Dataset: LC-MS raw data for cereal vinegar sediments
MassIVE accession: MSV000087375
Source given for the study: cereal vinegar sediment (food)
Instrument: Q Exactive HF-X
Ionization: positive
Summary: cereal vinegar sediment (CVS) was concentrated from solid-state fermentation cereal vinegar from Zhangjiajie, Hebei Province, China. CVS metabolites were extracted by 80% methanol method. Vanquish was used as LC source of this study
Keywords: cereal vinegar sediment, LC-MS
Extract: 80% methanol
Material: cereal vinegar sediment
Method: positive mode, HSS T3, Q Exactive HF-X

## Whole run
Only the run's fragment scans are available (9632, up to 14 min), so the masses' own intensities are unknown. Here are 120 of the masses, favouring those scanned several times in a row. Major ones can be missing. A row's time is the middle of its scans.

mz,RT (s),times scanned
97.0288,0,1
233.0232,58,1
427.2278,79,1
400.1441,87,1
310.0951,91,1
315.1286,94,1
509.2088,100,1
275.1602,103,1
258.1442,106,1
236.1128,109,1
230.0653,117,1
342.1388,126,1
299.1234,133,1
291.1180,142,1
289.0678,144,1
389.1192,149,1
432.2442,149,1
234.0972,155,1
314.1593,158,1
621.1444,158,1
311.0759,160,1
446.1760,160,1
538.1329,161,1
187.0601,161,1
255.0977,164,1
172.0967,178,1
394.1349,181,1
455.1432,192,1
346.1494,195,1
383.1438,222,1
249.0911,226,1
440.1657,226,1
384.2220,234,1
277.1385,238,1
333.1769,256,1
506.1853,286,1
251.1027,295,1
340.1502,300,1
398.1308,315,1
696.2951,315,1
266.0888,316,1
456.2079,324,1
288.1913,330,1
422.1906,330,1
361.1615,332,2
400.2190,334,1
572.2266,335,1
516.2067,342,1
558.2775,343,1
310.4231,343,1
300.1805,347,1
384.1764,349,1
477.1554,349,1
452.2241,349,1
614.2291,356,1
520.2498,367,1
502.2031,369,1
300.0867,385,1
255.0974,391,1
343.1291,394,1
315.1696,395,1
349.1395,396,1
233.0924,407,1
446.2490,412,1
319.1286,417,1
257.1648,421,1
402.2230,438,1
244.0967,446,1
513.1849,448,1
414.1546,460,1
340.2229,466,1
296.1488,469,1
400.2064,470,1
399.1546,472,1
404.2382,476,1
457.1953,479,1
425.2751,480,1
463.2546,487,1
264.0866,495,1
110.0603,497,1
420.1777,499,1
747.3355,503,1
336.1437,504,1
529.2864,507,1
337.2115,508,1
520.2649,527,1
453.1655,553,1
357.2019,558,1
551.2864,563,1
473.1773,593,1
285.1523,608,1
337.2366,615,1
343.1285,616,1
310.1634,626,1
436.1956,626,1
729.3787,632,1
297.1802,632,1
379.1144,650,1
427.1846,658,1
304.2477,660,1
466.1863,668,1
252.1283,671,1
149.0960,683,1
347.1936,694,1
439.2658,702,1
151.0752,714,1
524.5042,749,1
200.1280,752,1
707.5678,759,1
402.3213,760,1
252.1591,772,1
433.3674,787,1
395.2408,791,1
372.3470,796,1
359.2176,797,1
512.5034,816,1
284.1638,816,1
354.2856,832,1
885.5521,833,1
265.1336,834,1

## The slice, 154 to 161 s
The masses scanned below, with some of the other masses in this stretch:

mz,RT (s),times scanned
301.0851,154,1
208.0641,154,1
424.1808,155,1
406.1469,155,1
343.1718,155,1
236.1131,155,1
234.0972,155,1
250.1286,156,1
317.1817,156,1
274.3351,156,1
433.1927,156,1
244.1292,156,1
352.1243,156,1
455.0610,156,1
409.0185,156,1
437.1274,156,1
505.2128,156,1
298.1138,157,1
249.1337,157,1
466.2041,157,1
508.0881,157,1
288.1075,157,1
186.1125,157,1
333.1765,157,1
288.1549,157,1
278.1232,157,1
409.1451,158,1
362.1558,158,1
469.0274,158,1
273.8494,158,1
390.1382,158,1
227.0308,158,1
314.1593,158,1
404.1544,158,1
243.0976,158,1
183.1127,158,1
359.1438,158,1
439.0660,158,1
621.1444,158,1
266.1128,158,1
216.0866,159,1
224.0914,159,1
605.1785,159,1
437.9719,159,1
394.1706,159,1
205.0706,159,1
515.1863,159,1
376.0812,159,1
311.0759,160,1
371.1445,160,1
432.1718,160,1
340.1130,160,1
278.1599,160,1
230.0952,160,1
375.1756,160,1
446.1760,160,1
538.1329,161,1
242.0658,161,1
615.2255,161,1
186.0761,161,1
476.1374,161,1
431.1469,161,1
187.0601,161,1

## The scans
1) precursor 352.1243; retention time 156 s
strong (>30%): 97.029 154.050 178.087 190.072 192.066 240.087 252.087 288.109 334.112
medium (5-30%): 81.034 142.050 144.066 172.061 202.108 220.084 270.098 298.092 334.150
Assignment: Ion C13H22NO10+, likely [M+H]+ of C13H21NO10; structure open. Confidence 0.83.
Annotated peaks: 81.034 = C5H5O+ | 97.029 = C5H5O2+ | 142.050 = C6H8NO3+ | 144.066 = C6H10NO3+ | 154.050 = C7H8NO3+ | 172.061 = C7H10NO4+ | 178.087 = C10H12NO2+ | 190.072 = C7H12NO5+ | 192.066 = C10H10NO3+ | 202.108 = C9H16NO4+ | 240.087 = C11H14NO5+ | 252.087 = C12H14NO5+ | 270.098 = C12H16NO6+ | 288.109 = C12H18NO7+

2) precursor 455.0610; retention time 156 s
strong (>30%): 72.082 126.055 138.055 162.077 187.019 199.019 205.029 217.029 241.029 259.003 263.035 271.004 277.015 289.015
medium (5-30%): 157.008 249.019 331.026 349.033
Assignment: Low-mass fragments fit 162.077 C6H12NO4+, 138.055 C7H8NO2+, 126.055 C6H8NO2+, 72.082 C4H10N+.

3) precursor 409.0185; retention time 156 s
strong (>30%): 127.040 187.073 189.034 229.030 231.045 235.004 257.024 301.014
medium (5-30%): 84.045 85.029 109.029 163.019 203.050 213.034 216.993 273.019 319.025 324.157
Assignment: Low-mass fragments fit 127.040 C6H7O3+, 109.029 C6H5O2+, 85.029 C4H5O2+, 84.045 C4H6NO+. Commonly read as 84.045 (glutamate or glutamine fragment), though other structures fit.

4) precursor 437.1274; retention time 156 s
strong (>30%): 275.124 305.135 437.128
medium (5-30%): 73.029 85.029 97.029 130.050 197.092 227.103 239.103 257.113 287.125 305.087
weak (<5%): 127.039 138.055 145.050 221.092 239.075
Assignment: Low-mass fragments fit 130.050 C5H8NO3+, 97.029 C5H5O2+, 85.029 C4H5O2+, 73.029 C3H5O2+.

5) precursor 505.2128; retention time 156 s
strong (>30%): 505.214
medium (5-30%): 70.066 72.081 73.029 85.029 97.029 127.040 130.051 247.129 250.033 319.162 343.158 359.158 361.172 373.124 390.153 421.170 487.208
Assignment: Neutral losses: C6H10O4 to 359.158. Low-mass fragments fit 130.051 C5H8NO3+, 127.040 C6H7O3+, 97.029 C5H5O2+, 85.029 C4H5O2+, 73.029 C3H5O2+, 72.081 C4H10N+, 70.066 C4H8N+. Commonly read as 70.066 (proline immonium), though other structures fit.

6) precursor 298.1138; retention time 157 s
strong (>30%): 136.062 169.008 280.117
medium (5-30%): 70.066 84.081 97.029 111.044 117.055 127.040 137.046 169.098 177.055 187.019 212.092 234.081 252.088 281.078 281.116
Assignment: Neutral losses: C6H10O5 to 136.062. Low-mass fragments fit 169.098 C8H13N2O2+, 137.046 C5H5N4O+, 136.062 C5H6N5+, 117.055 C5H9O3+, 97.029 C5H5O2+, 84.081 C5H10N+. Commonly read as 136.062 (protonated adenine), though other structures fit.

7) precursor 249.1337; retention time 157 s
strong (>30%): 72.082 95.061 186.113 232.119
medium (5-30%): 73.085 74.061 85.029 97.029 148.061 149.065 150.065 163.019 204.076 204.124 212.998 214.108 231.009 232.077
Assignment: Neutral losses: C2H7N to 204.076. Low-mass fragments fit 95.061 C5H7N2+, 85.029 C4H5O2+, 74.061 C3H8NO+, 72.082 C4H10N+.

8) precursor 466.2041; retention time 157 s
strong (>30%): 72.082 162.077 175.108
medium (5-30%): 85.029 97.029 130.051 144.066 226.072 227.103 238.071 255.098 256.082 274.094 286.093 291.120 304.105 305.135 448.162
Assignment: Low-mass fragments fit 162.077 C6H12NO4+, 130.051 C5H8NO3+, 97.029 C5H5O2+, 85.029 C4H5O2+, 72.082 C4H10N+.

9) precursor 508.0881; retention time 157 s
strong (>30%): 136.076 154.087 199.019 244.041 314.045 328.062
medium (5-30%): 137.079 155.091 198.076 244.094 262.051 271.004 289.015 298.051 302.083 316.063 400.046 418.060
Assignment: Low-mass fragments fit 154.087 C8H12NO2+, 136.076 C8H10NO+. Commonly read as 136.076 (tyrosine immonium), though other structures fit.

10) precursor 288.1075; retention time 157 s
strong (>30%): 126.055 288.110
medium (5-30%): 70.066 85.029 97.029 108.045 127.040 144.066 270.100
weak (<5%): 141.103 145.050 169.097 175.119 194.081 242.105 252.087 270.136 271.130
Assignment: Ion formula C12H18NO7+; adduct and structure open. Confidence 1.00.
Annotated peaks: 70.066 = C4H8N+ | 85.029 = C4H5O2+ | 97.029 = C5H5O2+ | 108.045 = C6H6NO+ | 126.055 = C6H8NO2+ | 127.040 = C6H7O3+ | 144.066 = C6H10NO3+ | 252.087 = C12H14NO5+ | 288.110 = precursor

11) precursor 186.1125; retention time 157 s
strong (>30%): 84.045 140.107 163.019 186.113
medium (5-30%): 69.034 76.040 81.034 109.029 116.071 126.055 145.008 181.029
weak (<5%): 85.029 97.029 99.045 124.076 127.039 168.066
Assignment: Ion C9H16NO3+, likely [M+H]+ of C9H15NO3; structure open. Confidence 0.85. Likely class: Carboxylic acids and derivatives.
Annotated peaks: 69.034 = C4H5O+ | 76.040 = C2H6NO2+ | 81.034 = C5H5O+ | 84.045 = C4H6NO+ | 109.029 = C6H5O2+ | 116.071 = C5H10NO2+ | 126.055 = C6H8NO2+ | 127.039 = C6H7O3+ | 140.107 = C8H14NO+ | 186.113 = precursor

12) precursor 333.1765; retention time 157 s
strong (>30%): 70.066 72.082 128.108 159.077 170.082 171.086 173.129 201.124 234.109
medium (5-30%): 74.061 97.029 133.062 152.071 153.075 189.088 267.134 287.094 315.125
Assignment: Ion formula probably C13H25N4O6+. Another ion of the same compound would help confirm this. Confidence 0.85.
Annotated peaks: 70.066 = C4H8N+ | 72.082 = C4H10N+ | 74.061 = C3H8NO+ | 97.029 = C5H5O2+ | 128.108 = C7H14NO+ | 133.062 = C4H9N2O3+ | 152.071 = C8H10NO2+ | 159.077 = C6H11N2O3+ | 170.082 = C8H12NO3+ | 173.129 = C8H17N2O2+ | 189.088 = C7H13N2O4+ | 201.124 = C9H17N2O3+ | 234.109 = C8H16N3O5+

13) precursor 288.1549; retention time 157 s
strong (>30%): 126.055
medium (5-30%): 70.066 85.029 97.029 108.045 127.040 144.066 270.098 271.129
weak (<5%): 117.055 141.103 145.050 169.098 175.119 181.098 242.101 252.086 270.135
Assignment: Ion C12H22N3O5+, likely [M+H]+ of C12H21N3O5; structure open. Confidence 0.86.
Annotated peaks: 70.066 = C4H8N+ | 85.029 = C4H5O2+ | 97.029 = C5H5O2+ | 108.045 = C6H6NO+ | 126.055 = C6H8NO2+ | 127.040 = C6H7O3+ | 141.103 = C7H13N2O+ | 144.066 = C6H10NO3+ | 271.129 = C12H19N2O5+

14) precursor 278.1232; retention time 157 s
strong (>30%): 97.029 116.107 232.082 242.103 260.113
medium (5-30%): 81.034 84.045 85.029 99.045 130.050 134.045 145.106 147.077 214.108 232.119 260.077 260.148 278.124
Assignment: Ion C11H20NO7+, likely [M+H]+ of C11H19NO7; structure open. A better scan would help confirm this. Confidence 0.80.
Annotated peaks: 81.034 = C5H5O+ | 84.045 = C4H6NO+ | 85.029 = C4H5O2+ | 97.029 = C5H5O2+ | 99.045 = C5H7O2+ | 116.107 = C6H14NO+ | 130.050 = C5H8NO3+ | 134.045 = C4H8NO4+ | 214.108 = C10H16NO4+ | 232.082 = C9H14NO6+ | 232.119 = C10H18NO5+ | 242.103 = C11H16NO5+ | 278.124 = precursor

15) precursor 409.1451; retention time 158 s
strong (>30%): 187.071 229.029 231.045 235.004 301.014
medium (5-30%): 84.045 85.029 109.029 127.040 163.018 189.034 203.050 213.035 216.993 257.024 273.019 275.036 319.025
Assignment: Low-mass fragments fit 127.040 C6H7O3+, 109.029 C6H5O2+, 85.029 C4H5O2+, 84.045 C4H6NO+.

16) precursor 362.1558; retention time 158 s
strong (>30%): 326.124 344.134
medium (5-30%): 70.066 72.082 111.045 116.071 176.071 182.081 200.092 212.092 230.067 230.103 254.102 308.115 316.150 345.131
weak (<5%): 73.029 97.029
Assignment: Low-mass fragments fit 116.071 C5H10NO2+, 111.045 C6H7O2+, 72.082 C4H10N+, 70.066 C4H8N+.

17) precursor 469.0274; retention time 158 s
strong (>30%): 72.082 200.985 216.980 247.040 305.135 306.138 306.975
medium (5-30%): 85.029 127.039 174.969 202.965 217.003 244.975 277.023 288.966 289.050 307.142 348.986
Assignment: Neutral losses: C6H12O6 to 288.966. Low-mass fragments fit 127.039 C6H7O3+, 85.029 C4H5O2+, 72.082 C4H10N+.

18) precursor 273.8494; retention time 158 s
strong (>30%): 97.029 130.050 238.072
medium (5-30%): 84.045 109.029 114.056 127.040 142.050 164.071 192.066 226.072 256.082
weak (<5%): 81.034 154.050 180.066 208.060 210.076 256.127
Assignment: No annotation.

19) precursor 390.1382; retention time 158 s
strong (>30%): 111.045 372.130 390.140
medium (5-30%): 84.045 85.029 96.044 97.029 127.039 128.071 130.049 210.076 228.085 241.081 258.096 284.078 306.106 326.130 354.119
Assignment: Candidate ion formulas, none certain: C16H24NO10+, score 0.76. Assuming C16H24NO10+: fragments: 372.130 C16H22NO9+, 354.119 C16H20NO8+, 284.078 C12H14NO7+, 128.071 C6H10NO2+, 127.039 C6H7O3+, 111.045 C6H7O2+, 97.029 C5H5O2+, 96.044 C5H6NO+, 85.029 C4H5O2+, 84.045 C4H6NO+. Neutral losses: H2O to 372.130, 2 H2O to 354.119, C5H8O4 to 258.096, C6H12O6 to 210.076.

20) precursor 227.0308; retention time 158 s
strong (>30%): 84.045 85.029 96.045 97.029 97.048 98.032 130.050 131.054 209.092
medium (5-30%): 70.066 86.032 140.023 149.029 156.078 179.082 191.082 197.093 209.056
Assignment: Low-mass fragments fit 97.029 C5H5O2+, 96.045 C5H6NO+, 85.029 C4H5O2+, 84.045 C4H6NO+. Commonly read as 84.045 (glutamate or glutamine fragment), though other structures fit.

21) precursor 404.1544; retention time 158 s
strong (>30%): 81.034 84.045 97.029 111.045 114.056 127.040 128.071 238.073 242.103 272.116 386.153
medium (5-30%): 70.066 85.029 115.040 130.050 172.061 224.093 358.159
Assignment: Candidate ion formulas, none certain: C17H26NO10+, score 0.81. Assuming C17H26NO10+: assigned ions: 242.103 C11H16NO5+, 238.073 C11H12NO5+, 224.093 C11H14NO4+, 172.061 C7H10NO4+, 127.040 C6H7O3+, 115.040 C5H7O3+, 111.045 C6H7O2+, 97.029 C5H5O2+, 85.029 C4H5O2+, 81.034 C5H5O+. Neutral losses: C6H10O5 to 242.103, C6H12O6 to 224.093.

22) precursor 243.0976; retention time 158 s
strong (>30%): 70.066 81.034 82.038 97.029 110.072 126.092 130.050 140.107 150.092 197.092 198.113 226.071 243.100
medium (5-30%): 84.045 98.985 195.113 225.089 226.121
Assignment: Ion C10H15N2O5+, likely [M+H]+ of C10H14N2O5; structure open. Confidence 0.83. Likely class: Carboxylic acids and derivatives.
Annotated peaks: 70.066 = C4H8N+ | 81.034 = C5H5O+ | 84.045 = C4H6NO+ | 97.029 = C5H5O2+ | 126.092 = C7H12NO+ | 130.050 = C5H8NO3+ | 140.107 = C8H14NO+ | 150.092 = C9H12NO+ | 197.092 = C9H13N2O3+ | 225.089 = C10H13N2O4+ | 226.071 = C10H12NO5+ | 243.100 = precursor

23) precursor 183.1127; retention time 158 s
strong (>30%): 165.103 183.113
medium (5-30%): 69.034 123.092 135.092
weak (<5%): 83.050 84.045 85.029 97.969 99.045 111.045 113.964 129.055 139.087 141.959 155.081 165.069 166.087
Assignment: Ion C9H15N2O2+, likely [M+H]+ of C9H14N2O2; structure open. Confidence 0.75.
Annotated peaks: 69.034 = C4H5O+ | 123.092 = C7H11N2+ | 135.092 = C8H11N2+ | 139.087 = C7H11N2O+ | 165.103 = C9H13N2O+ | 166.087 = C9H12NO2+ | 183.113 = precursor

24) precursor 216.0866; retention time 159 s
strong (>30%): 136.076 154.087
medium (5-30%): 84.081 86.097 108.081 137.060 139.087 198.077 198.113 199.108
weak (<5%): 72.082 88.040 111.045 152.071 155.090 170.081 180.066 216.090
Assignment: Ion formula C9H14NO5+; adduct and structure open. Confidence 1.00.
Annotated peaks: 84.081 = C5H10N+ | 86.097 = C5H12N+ | 108.081 = C7H10N+ | 136.076 = C8H10NO+ | 137.060 = C8H9O2+ | 154.087 = C8H12NO2+ | 198.077 = C9H12NO4+ | 216.090 = precursor

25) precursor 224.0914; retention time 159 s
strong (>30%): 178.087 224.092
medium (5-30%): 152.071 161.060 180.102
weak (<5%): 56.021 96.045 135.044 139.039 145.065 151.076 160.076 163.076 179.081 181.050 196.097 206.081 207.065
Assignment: Ion formula C11H14NO4+; adduct and structure open. Confidence 1.00.
Annotated peaks: 152.071 = C8H10NO2+ | 161.060 = C10H9O2+ | 178.087 = C10H12NO2+ | 180.102 = C10H14NO2+ | 181.050 = C9H9O4+ | 224.092 = precursor

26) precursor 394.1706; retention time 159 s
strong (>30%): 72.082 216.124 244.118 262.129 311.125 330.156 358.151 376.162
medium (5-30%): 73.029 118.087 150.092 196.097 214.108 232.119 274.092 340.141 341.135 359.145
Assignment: Ion formula probably C16H28NO10+. A better scan would help confirm this. Confidence 0.76.
Annotated peaks: 72.082 = C4H10N+ | 73.029 = C3H5O2+ | 118.087 = C5H12NO2+ | 150.092 = C9H12NO+ | 196.097 = C10H14NO3+ | 214.108 = C10H16NO4+ | 216.124 = C10H18NO4+ | 232.119 = C10H18NO5+ | 244.118 = C11H18NO5+ | 262.129 = C11H20NO6+ | 330.156 = C15H24NO7+ | 340.141 = C16H22NO7+ | 358.151 = C16H24NO8+ | 376.162 = C16H26NO9+

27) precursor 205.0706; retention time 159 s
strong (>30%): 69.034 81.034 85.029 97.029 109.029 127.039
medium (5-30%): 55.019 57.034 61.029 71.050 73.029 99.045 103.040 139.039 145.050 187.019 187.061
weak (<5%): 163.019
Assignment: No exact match. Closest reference: 1,6-anhydro-b-glucose, OC1C2COC(O2)C(O)C1O ([M+H]+ 163.0601), shifted by +42.0106 (+C2H2O). Likely C8H12O6, observed as [M+H]+. The link is tentative.
Annotated peaks: 55.019 = C3H3O+ | 57.034 = C3H5O+ | 61.029 = C2H5O2+ | 69.034 = C4H5O+ | 71.050 = C4H7O+ | 73.029 = C3H5O2+ | 81.034 = C5H5O+ | 85.029 = C4H5O2+ | 97.029 = C5H5O2+ | 99.045 = C5H7O2+ | 103.040 = C4H7O3+ | 109.029 = C6H5O2+ | 127.039 = C6H7O3+ | 139.039 = C7H7O3+ | 145.050 = C6H9O4+

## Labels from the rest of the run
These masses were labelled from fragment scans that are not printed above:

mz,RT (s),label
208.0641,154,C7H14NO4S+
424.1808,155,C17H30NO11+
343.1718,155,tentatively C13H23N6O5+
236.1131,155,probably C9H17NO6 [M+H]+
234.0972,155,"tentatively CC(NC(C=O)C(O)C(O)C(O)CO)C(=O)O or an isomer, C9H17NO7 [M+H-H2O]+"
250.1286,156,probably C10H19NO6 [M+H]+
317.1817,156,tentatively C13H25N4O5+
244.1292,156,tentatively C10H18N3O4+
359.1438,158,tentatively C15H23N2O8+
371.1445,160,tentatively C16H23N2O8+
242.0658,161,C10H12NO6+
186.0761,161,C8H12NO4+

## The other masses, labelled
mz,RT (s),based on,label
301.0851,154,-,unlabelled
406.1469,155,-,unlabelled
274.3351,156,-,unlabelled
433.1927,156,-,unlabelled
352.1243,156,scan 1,probably C13H21NO10 [M+H]+
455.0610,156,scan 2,unlabelled
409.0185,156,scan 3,unlabelled
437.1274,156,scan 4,unlabelled
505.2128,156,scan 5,unlabelled
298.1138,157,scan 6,unlabelled
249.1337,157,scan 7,unlabelled
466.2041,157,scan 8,unlabelled
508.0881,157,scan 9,unlabelled
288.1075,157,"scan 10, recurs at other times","C12H18NO7+ (perhaps background, or a peak's tail)"
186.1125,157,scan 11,probably C9H15NO3 [M+H]+
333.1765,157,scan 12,tentatively C13H25N4O6+
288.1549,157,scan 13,probably C12H21N3O5 [M+H]+
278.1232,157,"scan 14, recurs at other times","probably C11H19NO7 [M+H]+ (perhaps background, or a peak's tail)"
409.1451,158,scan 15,unlabelled
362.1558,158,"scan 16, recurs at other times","unlabelled (perhaps background, or a peak's tail)"
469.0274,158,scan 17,unlabelled
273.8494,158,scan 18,unlabelled
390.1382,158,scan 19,unlabelled
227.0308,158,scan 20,unlabelled
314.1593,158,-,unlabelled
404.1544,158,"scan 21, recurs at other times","unlabelled (perhaps background, or a peak's tail)"
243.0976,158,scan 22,probably C10H14N2O5 [M+H]+
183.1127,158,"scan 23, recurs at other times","probably C9H14N2O2 [M+H]+ (perhaps background, or a peak's tail)"
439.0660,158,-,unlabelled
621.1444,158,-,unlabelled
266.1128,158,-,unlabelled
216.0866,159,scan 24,C9H14NO5+
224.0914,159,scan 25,C11H14NO4+
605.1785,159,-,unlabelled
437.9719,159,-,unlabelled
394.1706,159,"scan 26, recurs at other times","tentatively C16H28NO10+ (perhaps background, or a peak's tail)"
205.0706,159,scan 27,probably C8H12O6 [M+H]+
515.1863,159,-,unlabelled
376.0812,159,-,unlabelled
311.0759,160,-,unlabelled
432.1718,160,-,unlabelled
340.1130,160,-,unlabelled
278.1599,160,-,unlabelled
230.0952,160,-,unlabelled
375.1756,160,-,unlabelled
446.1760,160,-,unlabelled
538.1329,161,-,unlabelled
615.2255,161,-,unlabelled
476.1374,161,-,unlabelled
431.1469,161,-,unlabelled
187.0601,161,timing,probably [M+H-H2O]+ of the molecule that gives 205.0706 (C8H12O6)

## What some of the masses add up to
- At 159 s, 2 masses probably come from one molecule, C8H12O6: 205.0706 [M+H]+ and 187.0601 [M+H-H2O]+.